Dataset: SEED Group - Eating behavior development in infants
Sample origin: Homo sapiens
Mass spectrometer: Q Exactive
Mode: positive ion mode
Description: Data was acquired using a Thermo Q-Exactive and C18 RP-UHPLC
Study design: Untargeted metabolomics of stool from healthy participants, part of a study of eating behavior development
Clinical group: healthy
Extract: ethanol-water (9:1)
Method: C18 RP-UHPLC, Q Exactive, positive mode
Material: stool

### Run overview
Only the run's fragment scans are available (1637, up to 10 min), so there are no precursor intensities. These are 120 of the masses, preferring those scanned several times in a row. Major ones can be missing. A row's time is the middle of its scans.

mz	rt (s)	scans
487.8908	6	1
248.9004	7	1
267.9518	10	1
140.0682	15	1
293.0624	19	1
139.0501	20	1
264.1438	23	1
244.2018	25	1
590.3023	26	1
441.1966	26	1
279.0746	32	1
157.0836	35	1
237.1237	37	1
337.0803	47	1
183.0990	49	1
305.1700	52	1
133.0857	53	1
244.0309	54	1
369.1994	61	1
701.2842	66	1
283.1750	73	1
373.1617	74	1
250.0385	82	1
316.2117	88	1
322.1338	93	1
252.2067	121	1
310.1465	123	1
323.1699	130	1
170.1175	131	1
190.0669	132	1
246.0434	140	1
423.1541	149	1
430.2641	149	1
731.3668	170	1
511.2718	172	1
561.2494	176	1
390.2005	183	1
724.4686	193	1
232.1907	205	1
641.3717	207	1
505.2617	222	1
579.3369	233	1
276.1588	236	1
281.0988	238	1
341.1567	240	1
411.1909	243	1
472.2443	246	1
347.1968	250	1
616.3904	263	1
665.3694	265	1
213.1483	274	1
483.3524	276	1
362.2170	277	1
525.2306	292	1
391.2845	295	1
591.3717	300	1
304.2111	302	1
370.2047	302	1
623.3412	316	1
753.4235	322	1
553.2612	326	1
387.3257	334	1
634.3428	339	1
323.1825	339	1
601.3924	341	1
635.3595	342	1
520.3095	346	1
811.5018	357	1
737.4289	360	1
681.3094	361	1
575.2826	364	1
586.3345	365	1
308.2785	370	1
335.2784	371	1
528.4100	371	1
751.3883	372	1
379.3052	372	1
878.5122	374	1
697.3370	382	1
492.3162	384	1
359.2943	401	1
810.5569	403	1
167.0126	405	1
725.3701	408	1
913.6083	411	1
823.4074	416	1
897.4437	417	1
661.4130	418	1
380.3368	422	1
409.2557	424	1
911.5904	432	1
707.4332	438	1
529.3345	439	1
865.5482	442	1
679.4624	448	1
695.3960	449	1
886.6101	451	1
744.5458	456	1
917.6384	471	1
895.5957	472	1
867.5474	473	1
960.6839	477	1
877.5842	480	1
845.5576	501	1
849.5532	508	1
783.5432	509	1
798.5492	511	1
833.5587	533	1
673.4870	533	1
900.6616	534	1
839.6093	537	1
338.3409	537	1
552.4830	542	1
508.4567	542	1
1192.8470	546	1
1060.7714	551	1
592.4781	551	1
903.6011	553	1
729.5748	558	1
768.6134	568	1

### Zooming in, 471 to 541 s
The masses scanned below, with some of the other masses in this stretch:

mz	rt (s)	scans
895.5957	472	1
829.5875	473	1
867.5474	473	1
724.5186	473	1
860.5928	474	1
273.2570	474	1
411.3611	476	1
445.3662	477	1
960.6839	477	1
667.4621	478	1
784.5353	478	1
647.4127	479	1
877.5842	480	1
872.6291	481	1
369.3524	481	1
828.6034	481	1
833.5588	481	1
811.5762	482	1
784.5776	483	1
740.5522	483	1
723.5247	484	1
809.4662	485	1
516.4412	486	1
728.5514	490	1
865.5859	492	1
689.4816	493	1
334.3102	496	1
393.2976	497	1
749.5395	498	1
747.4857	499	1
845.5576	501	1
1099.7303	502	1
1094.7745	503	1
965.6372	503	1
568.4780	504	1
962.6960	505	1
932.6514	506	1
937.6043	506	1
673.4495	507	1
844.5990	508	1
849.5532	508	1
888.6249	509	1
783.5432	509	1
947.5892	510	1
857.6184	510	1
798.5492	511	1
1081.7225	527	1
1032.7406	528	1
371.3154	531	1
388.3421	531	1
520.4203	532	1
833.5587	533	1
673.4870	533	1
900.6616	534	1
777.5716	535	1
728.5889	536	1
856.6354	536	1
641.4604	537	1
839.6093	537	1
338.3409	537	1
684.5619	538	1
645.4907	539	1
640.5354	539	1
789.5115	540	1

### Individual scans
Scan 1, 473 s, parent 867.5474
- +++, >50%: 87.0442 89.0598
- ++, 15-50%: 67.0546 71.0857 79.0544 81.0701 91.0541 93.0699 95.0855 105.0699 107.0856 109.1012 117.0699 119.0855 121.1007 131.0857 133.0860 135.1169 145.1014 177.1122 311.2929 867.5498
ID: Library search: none. No formula scored well. Small ions: 145.1014 C11H13+, 135.1169 C10H15+, 131.0857 C10H11+, 121.1007 C9H13+, 119.0855 C9H11+, 117.0699 C9H9+, 109.1012 C8H13+, 107.0856 C8H11+, 105.0699 C8H9+, 95.0855 C7H11+, 93.0699 C7H9+, 91.0541 C7H7+, 89.0598 C4H9O2+, 87.0442 C4H7O2+, 81.0701 C6H9+, 79.0544 C6H7+, 71.0857 C5H11+, 67.0546 C5H7+. Possible markers: 91.0541 (benzyl or tropylium), 89.0598 (polyethylene glycol unit).

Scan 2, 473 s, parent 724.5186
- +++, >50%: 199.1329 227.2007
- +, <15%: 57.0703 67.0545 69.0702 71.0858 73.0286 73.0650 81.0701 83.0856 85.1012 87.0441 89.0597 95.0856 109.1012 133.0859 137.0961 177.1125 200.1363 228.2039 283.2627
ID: C37H74NO12+; most likely C37H70O12 as [M+NH4]+. No structure assigned. Confidence 0.97.
Assigned peaks: 67.0545 C5H7+ | 73.0286 C3H5O2+ | 89.0597 C4H9O2+ | 109.1012 C8H13+ | 199.1329 C11H19O3+ | 227.2007 C14H27O2+ | 283.2627 C18H35O2+

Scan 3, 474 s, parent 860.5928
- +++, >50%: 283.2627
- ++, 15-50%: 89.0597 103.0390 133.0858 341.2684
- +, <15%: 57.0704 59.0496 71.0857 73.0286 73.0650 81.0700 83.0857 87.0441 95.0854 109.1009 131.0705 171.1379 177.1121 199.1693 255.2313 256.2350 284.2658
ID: C42H86NO16+; most likely C42H82O16 as [M+NH4]+. No structure assigned. Confidence 0.95. Class: Carboxylic acids and derivatives.
Assigned peaks: 73.0286 C3H5O2+ | 81.0700 C6H9+ | 87.0441 C4H7O2+ | 89.0597 C4H9O2+ | 95.0854 C7H11+ | 103.0390 C4H7O3+ | 171.1379 C10H19O2+ | 177.1121 C8H17O4+ | 199.1693 C12H23O2+ | 283.2627 C18H35O2+ | 341.2684 C20H37O4+

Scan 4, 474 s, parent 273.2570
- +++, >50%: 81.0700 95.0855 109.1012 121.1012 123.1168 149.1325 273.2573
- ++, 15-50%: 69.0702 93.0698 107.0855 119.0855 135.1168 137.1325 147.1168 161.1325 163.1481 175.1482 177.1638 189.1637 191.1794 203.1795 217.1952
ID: Ion formula C20H33+; adduct and structure open. Confidence 1.00.
Assigned peaks: 69.0702 C5H9+ | 81.0700 C6H9+ | 93.0698 C7H9+ | 95.0855 C7H11+ | 107.0855 C8H11+ | 109.1012 C8H13+ | 119.0855 C9H11+ | 121.1012 C9H13+ | 123.1168 C9H15+ | 135.1168 C10H15+ | 137.1325 C10H17+ | 147.1168 C11H15+ | 149.1325 C11H17+ | 161.1325 C12H17+ | 163.1481 C12H19+ | 175.1482 C13H19+ | 177.1638 C13H21+ | 189.1637 C14H21+ | 191.1794 C14H23+ | 203.1795 C15H23+ | 217.1952 C16H25+ | 273.2573 C20H33+ precursor

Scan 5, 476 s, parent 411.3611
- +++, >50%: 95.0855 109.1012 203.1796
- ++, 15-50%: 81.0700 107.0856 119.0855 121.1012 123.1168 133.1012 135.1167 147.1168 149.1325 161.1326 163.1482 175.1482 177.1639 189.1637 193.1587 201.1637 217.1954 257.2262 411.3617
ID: Ion formula C29H47O+; adduct and structure open. Confidence 1.00. Class: Prenol lipids.
Assigned peaks: 81.0700 C6H9+ | 95.0855 C7H11+ | 107.0856 C8H11+ | 109.1012 C8H13+ | 119.0855 C9H11+ | 121.1012 C9H13+ | 123.1168 C9H15+ | 135.1167 C10H15+ | 147.1168 C11H15+ | 149.1325 C11H17+ | 161.1326 C12H17+ | 163.1482 C12H19+ | 175.1482 C13H19+ | 177.1639 C13H21+ | 189.1637 C14H21+ | 193.1587 C13H21O+ | 201.1637 C15H21+ | 203.1796 C15H23+ | 217.1954 C16H25+ | 257.2262 C19H29+ | 411.3617 C29H47O+ precursor

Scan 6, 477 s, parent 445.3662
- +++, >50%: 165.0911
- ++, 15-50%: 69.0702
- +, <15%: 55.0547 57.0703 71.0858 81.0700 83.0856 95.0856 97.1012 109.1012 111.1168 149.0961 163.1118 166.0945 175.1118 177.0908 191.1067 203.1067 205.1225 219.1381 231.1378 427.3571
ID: Ion formula C29H49O3+; adduct and structure open. Confidence 1.00. Class: Prenol lipids.
Assigned peaks: 55.0547 C4H7+ | 57.0703 C4H9+ | 69.0702 C5H9+ | 81.0700 C6H9+ | 83.0856 C6H11+ | 95.0856 C7H11+ | 97.1012 C7H13+ | 111.1168 C8H15+ | 149.0961 C10H13O+ | 163.1118 C11H15O+ | 165.0911 C10H13O2+ | 177.0908 C11H13O2+ | 191.1067 C12H15O2+ | 203.1067 C13H15O2+ | 205.1225 C13H17O2+ | 427.3571 C29H47O2+

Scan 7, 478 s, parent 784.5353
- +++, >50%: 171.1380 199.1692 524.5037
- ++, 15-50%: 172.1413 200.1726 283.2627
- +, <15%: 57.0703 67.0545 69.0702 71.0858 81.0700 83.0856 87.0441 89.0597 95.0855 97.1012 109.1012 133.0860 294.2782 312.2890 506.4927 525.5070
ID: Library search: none. No formula scored well. Small ions: 171.1380 C10H19O2+, 109.1012 C8H13+, 97.1012 C7H13+, 95.0855 C7H11+, 89.0597 C4H9O2+, 83.0856 C6H11+, 81.0700 C6H9+, 71.0858 C5H11+, 69.0702 C5H9+, 67.0545 C5H7+, 57.0703 C4H9+.

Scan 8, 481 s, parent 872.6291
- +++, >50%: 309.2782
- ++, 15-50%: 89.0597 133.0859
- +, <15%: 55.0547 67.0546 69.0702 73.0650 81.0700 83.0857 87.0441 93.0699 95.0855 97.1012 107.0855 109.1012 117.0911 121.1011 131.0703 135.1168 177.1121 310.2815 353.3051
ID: C44H90NO15+; most likely C44H86O15 as [M+NH4]+. No structure assigned. Confidence 0.92.
Assigned peaks: 81.0700 C6H9+ | 87.0441 C4H7O2+ | 89.0597 C4H9O2+ | 95.0855 C7H11+ | 177.1121 C8H17O4+ | 309.2782 C20H37O2+
Candidates for C44H86O15 [M+NH4]+, with the chance of each: CCCCCCCCC=CCCCCCCCC(=O)OCCOCCOCCOCCOCCOCCOCCOCCOCCOCCOCCOCCOCCO (in silico) (0.20) | something else (0.80)

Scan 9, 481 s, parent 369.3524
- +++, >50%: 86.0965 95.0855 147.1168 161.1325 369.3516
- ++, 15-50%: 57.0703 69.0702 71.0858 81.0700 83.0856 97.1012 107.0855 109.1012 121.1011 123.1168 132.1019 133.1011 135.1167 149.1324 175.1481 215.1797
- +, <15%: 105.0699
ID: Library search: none. No formula scored well. Small ions: 161.1325 C12H17+, 149.1324 C11H17+, 147.1168 C11H15+, 135.1167 C10H15+, 132.1019 C6H14NO2+, 123.1168 C9H15+, 121.1011 C9H13+, 109.1012 C8H13+, 107.0855 C8H11+, 105.0699 C8H9+, 97.1012 C7H13+, 95.0855 C7H11+, 86.0965 C5H12N+, 83.0856 C6H11+, 81.0700 C6H9+, 71.0858 C5H11+, 69.0702 C5H9+, 57.0703 C4H9+. Possible markers: 86.0965 (leucine or isoleucine immonium).

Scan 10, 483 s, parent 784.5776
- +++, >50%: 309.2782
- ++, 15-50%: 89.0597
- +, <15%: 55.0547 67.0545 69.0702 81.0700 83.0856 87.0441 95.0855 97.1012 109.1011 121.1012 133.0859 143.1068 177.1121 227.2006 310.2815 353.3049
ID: C40H82NO13+; most likely C40H78O13 as [M+NH4]+. No structure assigned. Confidence 0.98.
Assigned peaks: 89.0597 C4H9O2+ | 309.2782 C20H37O2+
Candidates for C40H78O13 [M+NH4]+, with the chance of each: CCCCCCCCC=CCCCCCCCC(=O)OCCOCCOCCOCCOCCOCCOCCOCCOCCOCCOCCO (in silico) (0.20) | something else (0.80)

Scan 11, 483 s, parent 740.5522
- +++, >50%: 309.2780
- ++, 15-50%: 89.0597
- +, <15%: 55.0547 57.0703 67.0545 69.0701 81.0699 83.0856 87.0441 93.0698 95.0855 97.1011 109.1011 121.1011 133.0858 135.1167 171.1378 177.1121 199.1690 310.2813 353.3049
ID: C38H78NO12+; most likely C38H74O12 as [M+NH4]+. No structure assigned. Confidence 1.00. Class: Fatty Acyls.
Assigned peaks: 89.0597 C4H9O2+ | 309.2780 C20H37O2+
Candidates for C38H74O12 [M+NH4]+, with the chance of each: CCCCCCCCC=CCCCCCCCC(=O)OCCOCCOCCOCCOCCOCCOCCOCCOCCOCCO (in silico) (0.22) | something else (0.78)

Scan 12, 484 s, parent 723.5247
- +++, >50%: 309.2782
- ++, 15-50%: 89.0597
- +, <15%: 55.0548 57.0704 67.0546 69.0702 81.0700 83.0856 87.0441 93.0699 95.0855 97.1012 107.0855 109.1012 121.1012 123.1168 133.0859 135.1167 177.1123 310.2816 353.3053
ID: Appears at about the same time as scan 11, and the two masses fit one molecule, C38H74O12, as [M+NH4]+ there and [M+H]+ here. That would make the ion C38H75O12+.
Assigned peaks: 69.0702 C5H9+ | 89.0597 C4H9O2+ | 95.0855 C7H11+ | 309.2782 C20H37O2+

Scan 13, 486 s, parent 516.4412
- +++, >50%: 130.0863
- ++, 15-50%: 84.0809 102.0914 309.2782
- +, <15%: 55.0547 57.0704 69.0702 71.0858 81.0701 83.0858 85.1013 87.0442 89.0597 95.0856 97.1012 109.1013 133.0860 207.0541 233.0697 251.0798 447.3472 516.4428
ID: Best ion formula, uncertain: C33H58NO3+. Confidence 0.89.
Assigned peaks: 57.0704 C4H9+ | 71.0858 C5H11+ | 84.0809 C5H10N+ | 95.0856 C7H11+ | 102.0914 C5H12NO+ | 130.0863 C6H12NO2+ | 309.2782 C20H37O2+ | 516.4428 C33H58NO3+ precursor

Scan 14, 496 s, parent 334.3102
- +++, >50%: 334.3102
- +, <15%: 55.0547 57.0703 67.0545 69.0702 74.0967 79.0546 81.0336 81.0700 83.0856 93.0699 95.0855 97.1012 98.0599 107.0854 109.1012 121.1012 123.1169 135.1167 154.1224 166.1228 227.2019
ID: Ion formula C22H40NO+; adduct and structure open. Confidence 1.00. Class: Fatty Acyls.
Assigned peaks: 55.0547 C4H7+ | 57.0703 C4H9+ | 67.0545 C5H7+ | 69.0702 C5H9+ | 74.0967 C4H12N+ | 79.0546 C6H7+ | 81.0336 C5H5O+ | 81.0700 C6H9+ | 83.0856 C6H11+ | 93.0699 C7H9+ | 95.0855 C7H11+ | 97.1012 C7H13+ | 98.0599 C5H8NO+ | 107.0854 C8H11+ | 109.1012 C8H13+ | 121.1012 C9H13+ | 123.1169 C9H15+ | 135.1167 C10H15+ | 154.1224 C9H16NO+ | 166.1228 C10H16NO+ | 334.3102 C22H40NO+ precursor

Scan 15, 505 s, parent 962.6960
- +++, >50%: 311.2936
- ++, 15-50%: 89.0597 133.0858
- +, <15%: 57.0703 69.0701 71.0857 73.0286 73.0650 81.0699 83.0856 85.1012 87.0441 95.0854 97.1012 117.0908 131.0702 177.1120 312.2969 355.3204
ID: C48H100NO17+; most likely C48H96O17 as [M+NH4]+. No structure assigned. Confidence 0.93.
Assigned peaks: 87.0441 C4H7O2+ | 89.0597 C4H9O2+ | 177.1120 C8H17O4+ | 311.2936 C20H39O2+
Candidates for C48H96O17 [M+NH4]+, with the chance of each: CCCCCCCCCCCCCCCCCC(=O)OCCOCCOCCOCCOCCOCCOCCOCCOCCOCCOCCOCCOCCOCCOCCO (in silico) (0.20) | something else (0.80)

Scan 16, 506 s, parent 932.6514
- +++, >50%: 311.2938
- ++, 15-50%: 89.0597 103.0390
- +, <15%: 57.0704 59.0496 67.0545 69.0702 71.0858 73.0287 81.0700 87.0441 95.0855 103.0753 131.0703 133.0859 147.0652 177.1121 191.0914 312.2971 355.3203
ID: C46H94NO17+; most likely C46H90O17 as [M+NH4]+. No structure assigned. Confidence 0.97. Class: Carboxylic acids and derivatives.
Assigned peaks: 87.0441 C4H7O2+ | 89.0597 C4H9O2+ | 103.0390 C4H7O3+ | 311.2938 C20H39O2+
Candidates for C46H90O17 [M+NH4]+, with the chance of each: CCCCCCCCCCCCCCCCCC(=O)OCCOCCOCCOCCOCCOCCOCCOCCOCCOCCOCCOCCOCCOCC(=O)O (in silico) (0.19) | something else (0.81)

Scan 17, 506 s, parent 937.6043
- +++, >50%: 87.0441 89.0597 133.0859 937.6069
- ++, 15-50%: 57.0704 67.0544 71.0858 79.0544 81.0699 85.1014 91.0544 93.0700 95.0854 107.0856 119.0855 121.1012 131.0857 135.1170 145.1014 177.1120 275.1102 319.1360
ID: Appears at about the same time as scan 16, and the two masses fit one molecule, C46H90O17, as [M+NH4]+ there and [M+Na]+ here. That would make the ion C46H90NaO17+.
Assigned peaks: 57.0704 C4H9+ | 67.0544 C5H7+ | 71.0858 C5H11+ | 79.0544 C6H7+ | 81.0699 C6H9+ | 85.1014 C6H13+ | 87.0441 C4H7O2+ | 89.0597 C4H9O2+ | 91.0544 C7H7+ | 93.0700 C7H9+ | 95.0854 C7H11+ | 107.0856 C8H11+ | 119.0855 C9H11+ | 121.1012 C9H13+ | 131.0857 C10H11+ | 135.1170 C10H15+ | 145.1014 C11H13+ | 177.1120 C8H17O4+ | 275.1102 C10H20NaO7+ | 319.1360 C12H24NaO8+ | 937.6069 C46H90NaO17+ precursor

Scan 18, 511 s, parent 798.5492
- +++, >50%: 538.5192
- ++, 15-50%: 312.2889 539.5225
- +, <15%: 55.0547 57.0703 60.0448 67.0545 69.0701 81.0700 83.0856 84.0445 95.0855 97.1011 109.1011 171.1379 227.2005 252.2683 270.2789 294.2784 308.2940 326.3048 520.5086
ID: C40H81NO12P+; most likely C40H80NO12P as [M+H]+. No structure assigned. Confidence 0.96.
Assigned peaks: 57.0703 C4H9+ | 60.0448 C2H6NO+ | 67.0545 C5H7+ | 69.0701 C5H9+ | 81.0700 C6H9+ | 83.0856 C6H11+ | 84.0445 C4H6NO+ | 95.0855 C7H11+ | 97.1011 C7H13+ | 109.1011 C8H13+ | 171.1379 C10H19O2+ | 227.2005 C14H27O2+ | 252.2683 C17H34N+ | 294.2784 C19H36NO+ | 312.2889 C19H38NO2+ | 326.3048 C20H40NO2+ | 520.5086 C34H66NO2+ | 538.5192 C34H68NO3+

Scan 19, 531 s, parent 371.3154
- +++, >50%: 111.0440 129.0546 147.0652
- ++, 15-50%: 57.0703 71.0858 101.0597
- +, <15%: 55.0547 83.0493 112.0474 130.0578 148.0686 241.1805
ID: Neutral formula C22H42O4 ([M+H]+); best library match Di(2-ethylhexyl) adipate, SMILES CCC(CCCC)COC(=O)CCCCC(=O)OCC(CC)CCCC. Belongs to Lipids and lipid-like molecules > Fatty Acyls.
Assigned peaks: 55.0547 C4H7+ | 57.0703 C4H9+ | 71.0858 C5H11+ | 83.0493 C5H7O+ | 101.0597 C5H9O2+ | 111.0440 C6H7O2+ | 129.0546 C6H9O3+ | 147.0652 C6H11O4+

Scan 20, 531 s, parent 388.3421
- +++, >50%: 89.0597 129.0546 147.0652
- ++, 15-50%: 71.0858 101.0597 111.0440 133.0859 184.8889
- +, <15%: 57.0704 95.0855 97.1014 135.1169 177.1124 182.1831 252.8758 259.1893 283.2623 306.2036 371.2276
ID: Comes out with scan 19, and the two masses fit one molecule, C22H42O4, as [M+H]+ there and [M+NH4]+ here. [M+NH4]+ of C22H42O4, probably Di(2-ethylhexyl) adipate, CCCCC(CC)COC(=O)CCCCC(=O)OCC(CC)CCCC. This scan alone may not settle the call. Confidence 0.86.
Assigned peaks: 57.0704 C4H9+ | 71.0858 C5H11+ | 101.0597 C5H9O2+ | 111.0440 C6H7O2+ | 129.0546 C6H9O3+ | 147.0652 C6H11O4+
Candidates for C22H42O4 [M+NH4]+, with the chance of each: Di(2-ethylhexyl) adipate, CCCCC(CC)COC(=O)CCCCC(=O)OCC(CC)CCCC (0.86) | something else (0.14)

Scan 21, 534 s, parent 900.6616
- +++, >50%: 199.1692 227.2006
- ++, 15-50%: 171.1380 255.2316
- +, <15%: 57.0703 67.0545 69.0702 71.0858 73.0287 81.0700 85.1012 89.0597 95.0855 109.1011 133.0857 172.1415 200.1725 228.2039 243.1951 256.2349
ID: C46H94NO15+; most likely C46H90O15 as [M+NH4]+. No structure assigned. Confidence 0.97. Class: Glycerolipids.
Assigned peaks: 57.0703 C4H9+ | 171.1380 C10H19O2+ | 199.1692 C12H23O2+ | 227.2006 C14H27O2+ | 255.2316 C16H31O2+
Candidates for C46H90O15 [M+NH4]+, with the chance of each: CCCCCCCCCCCC(=O)OCCOCCOCCOCCOCCOCCOCCOCCOCCOCCOCCOCCOC(=O)CCCCCCCCC (0.48) | CCCCCCCCCCCCCC(=O)OCCOCCOCCOCCOCCOCCOCCOCCOCCOCCOCCOCCOC(=O)CCCCCCC (in silico) (0.08) | something else (0.44)

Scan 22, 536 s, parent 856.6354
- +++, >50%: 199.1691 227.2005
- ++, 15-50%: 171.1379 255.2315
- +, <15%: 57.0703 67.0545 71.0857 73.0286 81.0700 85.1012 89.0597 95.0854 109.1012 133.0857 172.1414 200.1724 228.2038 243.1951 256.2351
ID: C44H90NO14+; most likely C44H86O14 as [M+NH4]+. No structure assigned. Confidence 0.99.
Assigned peaks: 57.0703 C4H9+ | 171.1379 C10H19O2+ | 199.1691 C12H23O2+ | 227.2005 C14H27O2+ | 255.2315 C16H31O2+
Candidates for C44H86O14 [M+NH4]+, with the chance of each: CCCCCCCCCCCC(=O)OCCOCCOCCOCCOCCOCCOCCOCCOCCOCCOCCOC(=O)CCCCCCCCC (0.25) | CCCCCCCCCCCCCC(=O)OCCOCCOCCOCCOCCOCCOCCOCCOCCOCCOCCOC(=O)CCCCCCC (in silico) (0.16) | something else (0.59)

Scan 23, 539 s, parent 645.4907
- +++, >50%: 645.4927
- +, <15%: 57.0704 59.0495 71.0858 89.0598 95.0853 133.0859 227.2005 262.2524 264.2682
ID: C34H70NaO9+; most likely C34H70O9 as [M+Na]+. No structure assigned. Another ion of the same compound would help confirm this. Confidence 0.92.
Assigned peaks: 57.0704 C4H9+ | 59.0495 C3H7O+ | 71.0858 C5H11+ | 95.0853 C7H11+ | 227.2005 C14H27O2+ | 645.4927 C34H70NaO9+ precursor

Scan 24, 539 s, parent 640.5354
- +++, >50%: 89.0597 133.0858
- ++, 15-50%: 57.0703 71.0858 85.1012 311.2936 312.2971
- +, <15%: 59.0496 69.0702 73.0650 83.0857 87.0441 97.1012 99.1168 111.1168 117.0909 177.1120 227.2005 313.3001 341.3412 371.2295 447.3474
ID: Elutes with scan 23, and together they fit one molecule, C34H70O9, as [M+Na]+ there and [M+NH4]+ here. [M+NH4]+ of C34H70O9; a weak lead is CCCCCCCCCCCCCCCCCCOCCOCCOCCOCCOCCOCCOCCOCCO or something close to it. Confidence 0.53. Class: Organooxygen compounds.
Assigned peaks: 57.0703 C4H9+ | 59.0496 C3H7O+ | 69.0702 C5H9+ | 71.0858 C5H11+ | 73.0650 C4H9O+ | 83.0857 C6H11+ | 85.1012 C6H13+ | 87.0441 C4H7O2+ | 97.1012 C7H13+ | 111.1168 C8H15+ | 117.0909 C6H13O2+ | 227.2005 C14H27O2+ | 311.2936 C20H39O2+

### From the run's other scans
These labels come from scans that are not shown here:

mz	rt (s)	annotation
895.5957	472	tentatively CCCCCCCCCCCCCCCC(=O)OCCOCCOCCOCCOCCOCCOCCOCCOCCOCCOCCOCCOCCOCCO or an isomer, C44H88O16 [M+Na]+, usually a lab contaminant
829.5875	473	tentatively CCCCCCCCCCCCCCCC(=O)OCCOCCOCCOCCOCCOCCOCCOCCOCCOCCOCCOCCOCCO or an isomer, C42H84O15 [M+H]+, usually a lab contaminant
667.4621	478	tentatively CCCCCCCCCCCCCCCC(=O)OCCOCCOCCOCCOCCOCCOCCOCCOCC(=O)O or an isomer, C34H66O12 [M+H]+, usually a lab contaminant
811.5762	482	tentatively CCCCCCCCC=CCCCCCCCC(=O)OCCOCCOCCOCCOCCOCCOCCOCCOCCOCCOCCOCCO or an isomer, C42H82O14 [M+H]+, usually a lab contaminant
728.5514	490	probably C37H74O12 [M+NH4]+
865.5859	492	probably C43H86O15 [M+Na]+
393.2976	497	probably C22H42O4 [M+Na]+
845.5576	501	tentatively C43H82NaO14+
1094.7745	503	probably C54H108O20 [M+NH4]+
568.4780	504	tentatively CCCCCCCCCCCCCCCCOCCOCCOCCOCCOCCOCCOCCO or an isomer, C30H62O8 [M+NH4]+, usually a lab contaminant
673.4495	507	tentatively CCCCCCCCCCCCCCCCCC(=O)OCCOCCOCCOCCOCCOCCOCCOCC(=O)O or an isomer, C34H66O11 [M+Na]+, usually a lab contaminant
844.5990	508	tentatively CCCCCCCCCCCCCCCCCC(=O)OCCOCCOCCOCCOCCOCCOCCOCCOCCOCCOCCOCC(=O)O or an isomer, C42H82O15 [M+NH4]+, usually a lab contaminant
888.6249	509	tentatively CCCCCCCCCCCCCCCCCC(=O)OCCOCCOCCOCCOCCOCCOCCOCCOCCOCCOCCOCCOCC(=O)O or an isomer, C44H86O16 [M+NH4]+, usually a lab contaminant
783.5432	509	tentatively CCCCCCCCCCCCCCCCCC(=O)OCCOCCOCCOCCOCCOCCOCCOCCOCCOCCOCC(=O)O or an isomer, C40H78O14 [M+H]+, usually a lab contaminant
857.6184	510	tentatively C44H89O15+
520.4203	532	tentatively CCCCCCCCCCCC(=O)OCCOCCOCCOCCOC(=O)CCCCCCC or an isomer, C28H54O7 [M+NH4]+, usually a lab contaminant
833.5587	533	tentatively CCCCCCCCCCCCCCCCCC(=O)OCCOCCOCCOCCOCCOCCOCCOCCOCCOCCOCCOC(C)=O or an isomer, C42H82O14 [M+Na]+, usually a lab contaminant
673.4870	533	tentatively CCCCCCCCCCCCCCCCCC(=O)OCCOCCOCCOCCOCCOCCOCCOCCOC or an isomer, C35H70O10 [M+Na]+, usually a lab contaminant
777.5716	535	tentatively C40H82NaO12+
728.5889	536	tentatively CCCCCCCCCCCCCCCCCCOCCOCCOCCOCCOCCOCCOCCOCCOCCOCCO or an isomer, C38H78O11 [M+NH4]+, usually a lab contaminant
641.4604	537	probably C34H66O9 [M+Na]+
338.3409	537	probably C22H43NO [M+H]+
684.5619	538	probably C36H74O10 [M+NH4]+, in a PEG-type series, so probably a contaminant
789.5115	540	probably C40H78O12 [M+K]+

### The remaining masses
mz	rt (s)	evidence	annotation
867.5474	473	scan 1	not assigned
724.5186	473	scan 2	probably C37H70O12 [M+NH4]+
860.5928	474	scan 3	probably C42H82O16 [M+NH4]+
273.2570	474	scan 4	C20H33+
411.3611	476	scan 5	C29H47O+
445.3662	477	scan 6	C29H49O3+
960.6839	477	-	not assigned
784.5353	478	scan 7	not assigned
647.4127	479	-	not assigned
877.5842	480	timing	probably [M+Na]+ of the molecule that gives 872.6291 (C44H86O15)
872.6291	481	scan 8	probably C44H86O15 [M+NH4]+
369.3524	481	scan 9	not assigned
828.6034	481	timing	probably [M+NH4]+ of the molecule that gives 811.5762 (C42H82O14), usually a lab contaminant
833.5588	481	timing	probably [M+Na]+ of the molecule that gives 811.5762 (C42H82O14), usually a lab contaminant
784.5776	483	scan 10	probably C40H78O13 [M+NH4]+
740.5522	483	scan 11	probably C38H74O12 [M+NH4]+
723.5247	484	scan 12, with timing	probably [M+H]+ of the molecule that gives 740.5522 (C38H74O12)
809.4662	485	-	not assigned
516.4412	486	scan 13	tentatively C33H58NO3+
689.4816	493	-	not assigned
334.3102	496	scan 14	C22H40NO+
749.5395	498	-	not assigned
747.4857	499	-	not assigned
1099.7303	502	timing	probably [M+Na]+ of the molecule that gives 1094.7745 (C54H108O20)
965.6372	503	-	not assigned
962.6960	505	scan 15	probably C48H96O17 [M+NH4]+
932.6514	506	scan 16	probably C46H90O17 [M+NH4]+
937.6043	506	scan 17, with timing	probably [M+Na]+ of the molecule that gives 932.6514 (C46H90O17)
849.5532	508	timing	probably [M+Na]+ of the molecule that gives 844.5990 (C42H82O15), usually a lab contaminant
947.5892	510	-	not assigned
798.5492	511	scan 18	probably C40H80NO12P [M+H]+
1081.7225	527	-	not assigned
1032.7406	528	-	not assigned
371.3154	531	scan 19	putatively Di(2-ethylhexyl) adipate, C22H42O4 [M+H]+, usually a lab contaminant
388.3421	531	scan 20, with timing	probably [M+NH4]+ of the molecule that gives 371.3154 (putatively Di(2-ethylhexyl) adipate), usually a lab contaminant
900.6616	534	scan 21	probably C46H90O15 [M+NH4]+
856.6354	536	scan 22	probably C44H86O14 [M+NH4]+
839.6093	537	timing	probably [M+H]+ of the molecule that gives 856.6354 (C44H86O14)
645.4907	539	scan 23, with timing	probably [M+Na]+ of the molecule that gives 640.5354 (tentatively CCCCCCCCCCCCCCCCCCOCCOCCOCCOCCOCCOCCOCCOCCO or an isomer), usually a lab contaminant
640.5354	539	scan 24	tentatively CCCCCCCCCCCCCCCCCCOCCOCCOCCOCCOCCOCCOCCOCCO or an isomer, C34H70O9 [M+NH4]+, usually a lab contaminant

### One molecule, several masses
- At 481 s, 2 masses probably come from one molecule, C44H86O15: 872.6291 [M+NH4]+ and 877.5842 [M+Na]+.
- At 482 s, 3 masses probably come from one molecule, tentatively CCCCCCCCC=CCCCCCCCC(=O)OCCOCCOCCOCCOCCOCCOCCOCCOCCOCCOCCOCCO or an isomer (C42H82O14), usually a lab contaminant: 811.5762 [M+H]+, 833.5588 [M+Na]+ and 828.6034 [M+NH4]+.
- At 483 s, 2 masses probably come from one molecule, C38H74O12: 740.5522 [M+NH4]+ and 723.5247 [M+H]+.
- At 503 s, 2 masses probably come from one molecule, C54H108O20: 1094.7745 [M+NH4]+ and 1099.7303 [M+Na]+.
- At 506 s, 2 masses probably come from one molecule, C46H90O17: 932.6514 [M+NH4]+ and 937.6043 [M+Na]+.
- At 508 s, 2 masses probably come from one molecule, tentatively CCCCCCCCCCCCCCCCCC(=O)OCCOCCOCCOCCOCCOCCOCCOCCOCCOCCOCCOCC(=O)O or an isomer (C42H82O15), usually a lab contaminant: 844.5990 [M+NH4]+ and 849.5532 [M+Na]+.
- At 531 s, 2 masses probably come from one molecule, putatively Di(2-ethylhexyl) adipate (C22H42O4), usually a lab contaminant: 371.3154 [M+H]+ and 388.3421 [M+NH4]+.
- At 536 s, 2 masses probably come from one molecule, C44H86O14: 856.6354 [M+NH4]+ and 839.6093 [M+H]+.
- At 539 s, 2 masses probably come from one molecule, tentatively CCCCCCCCCCCCCCCCCCOCCOCCOCCOCCOCCOCCOCCOCCO or an isomer (C34H70O9), usually a lab contaminant: 640.5354 [M+NH4]+ and 645.4907 [M+Na]+.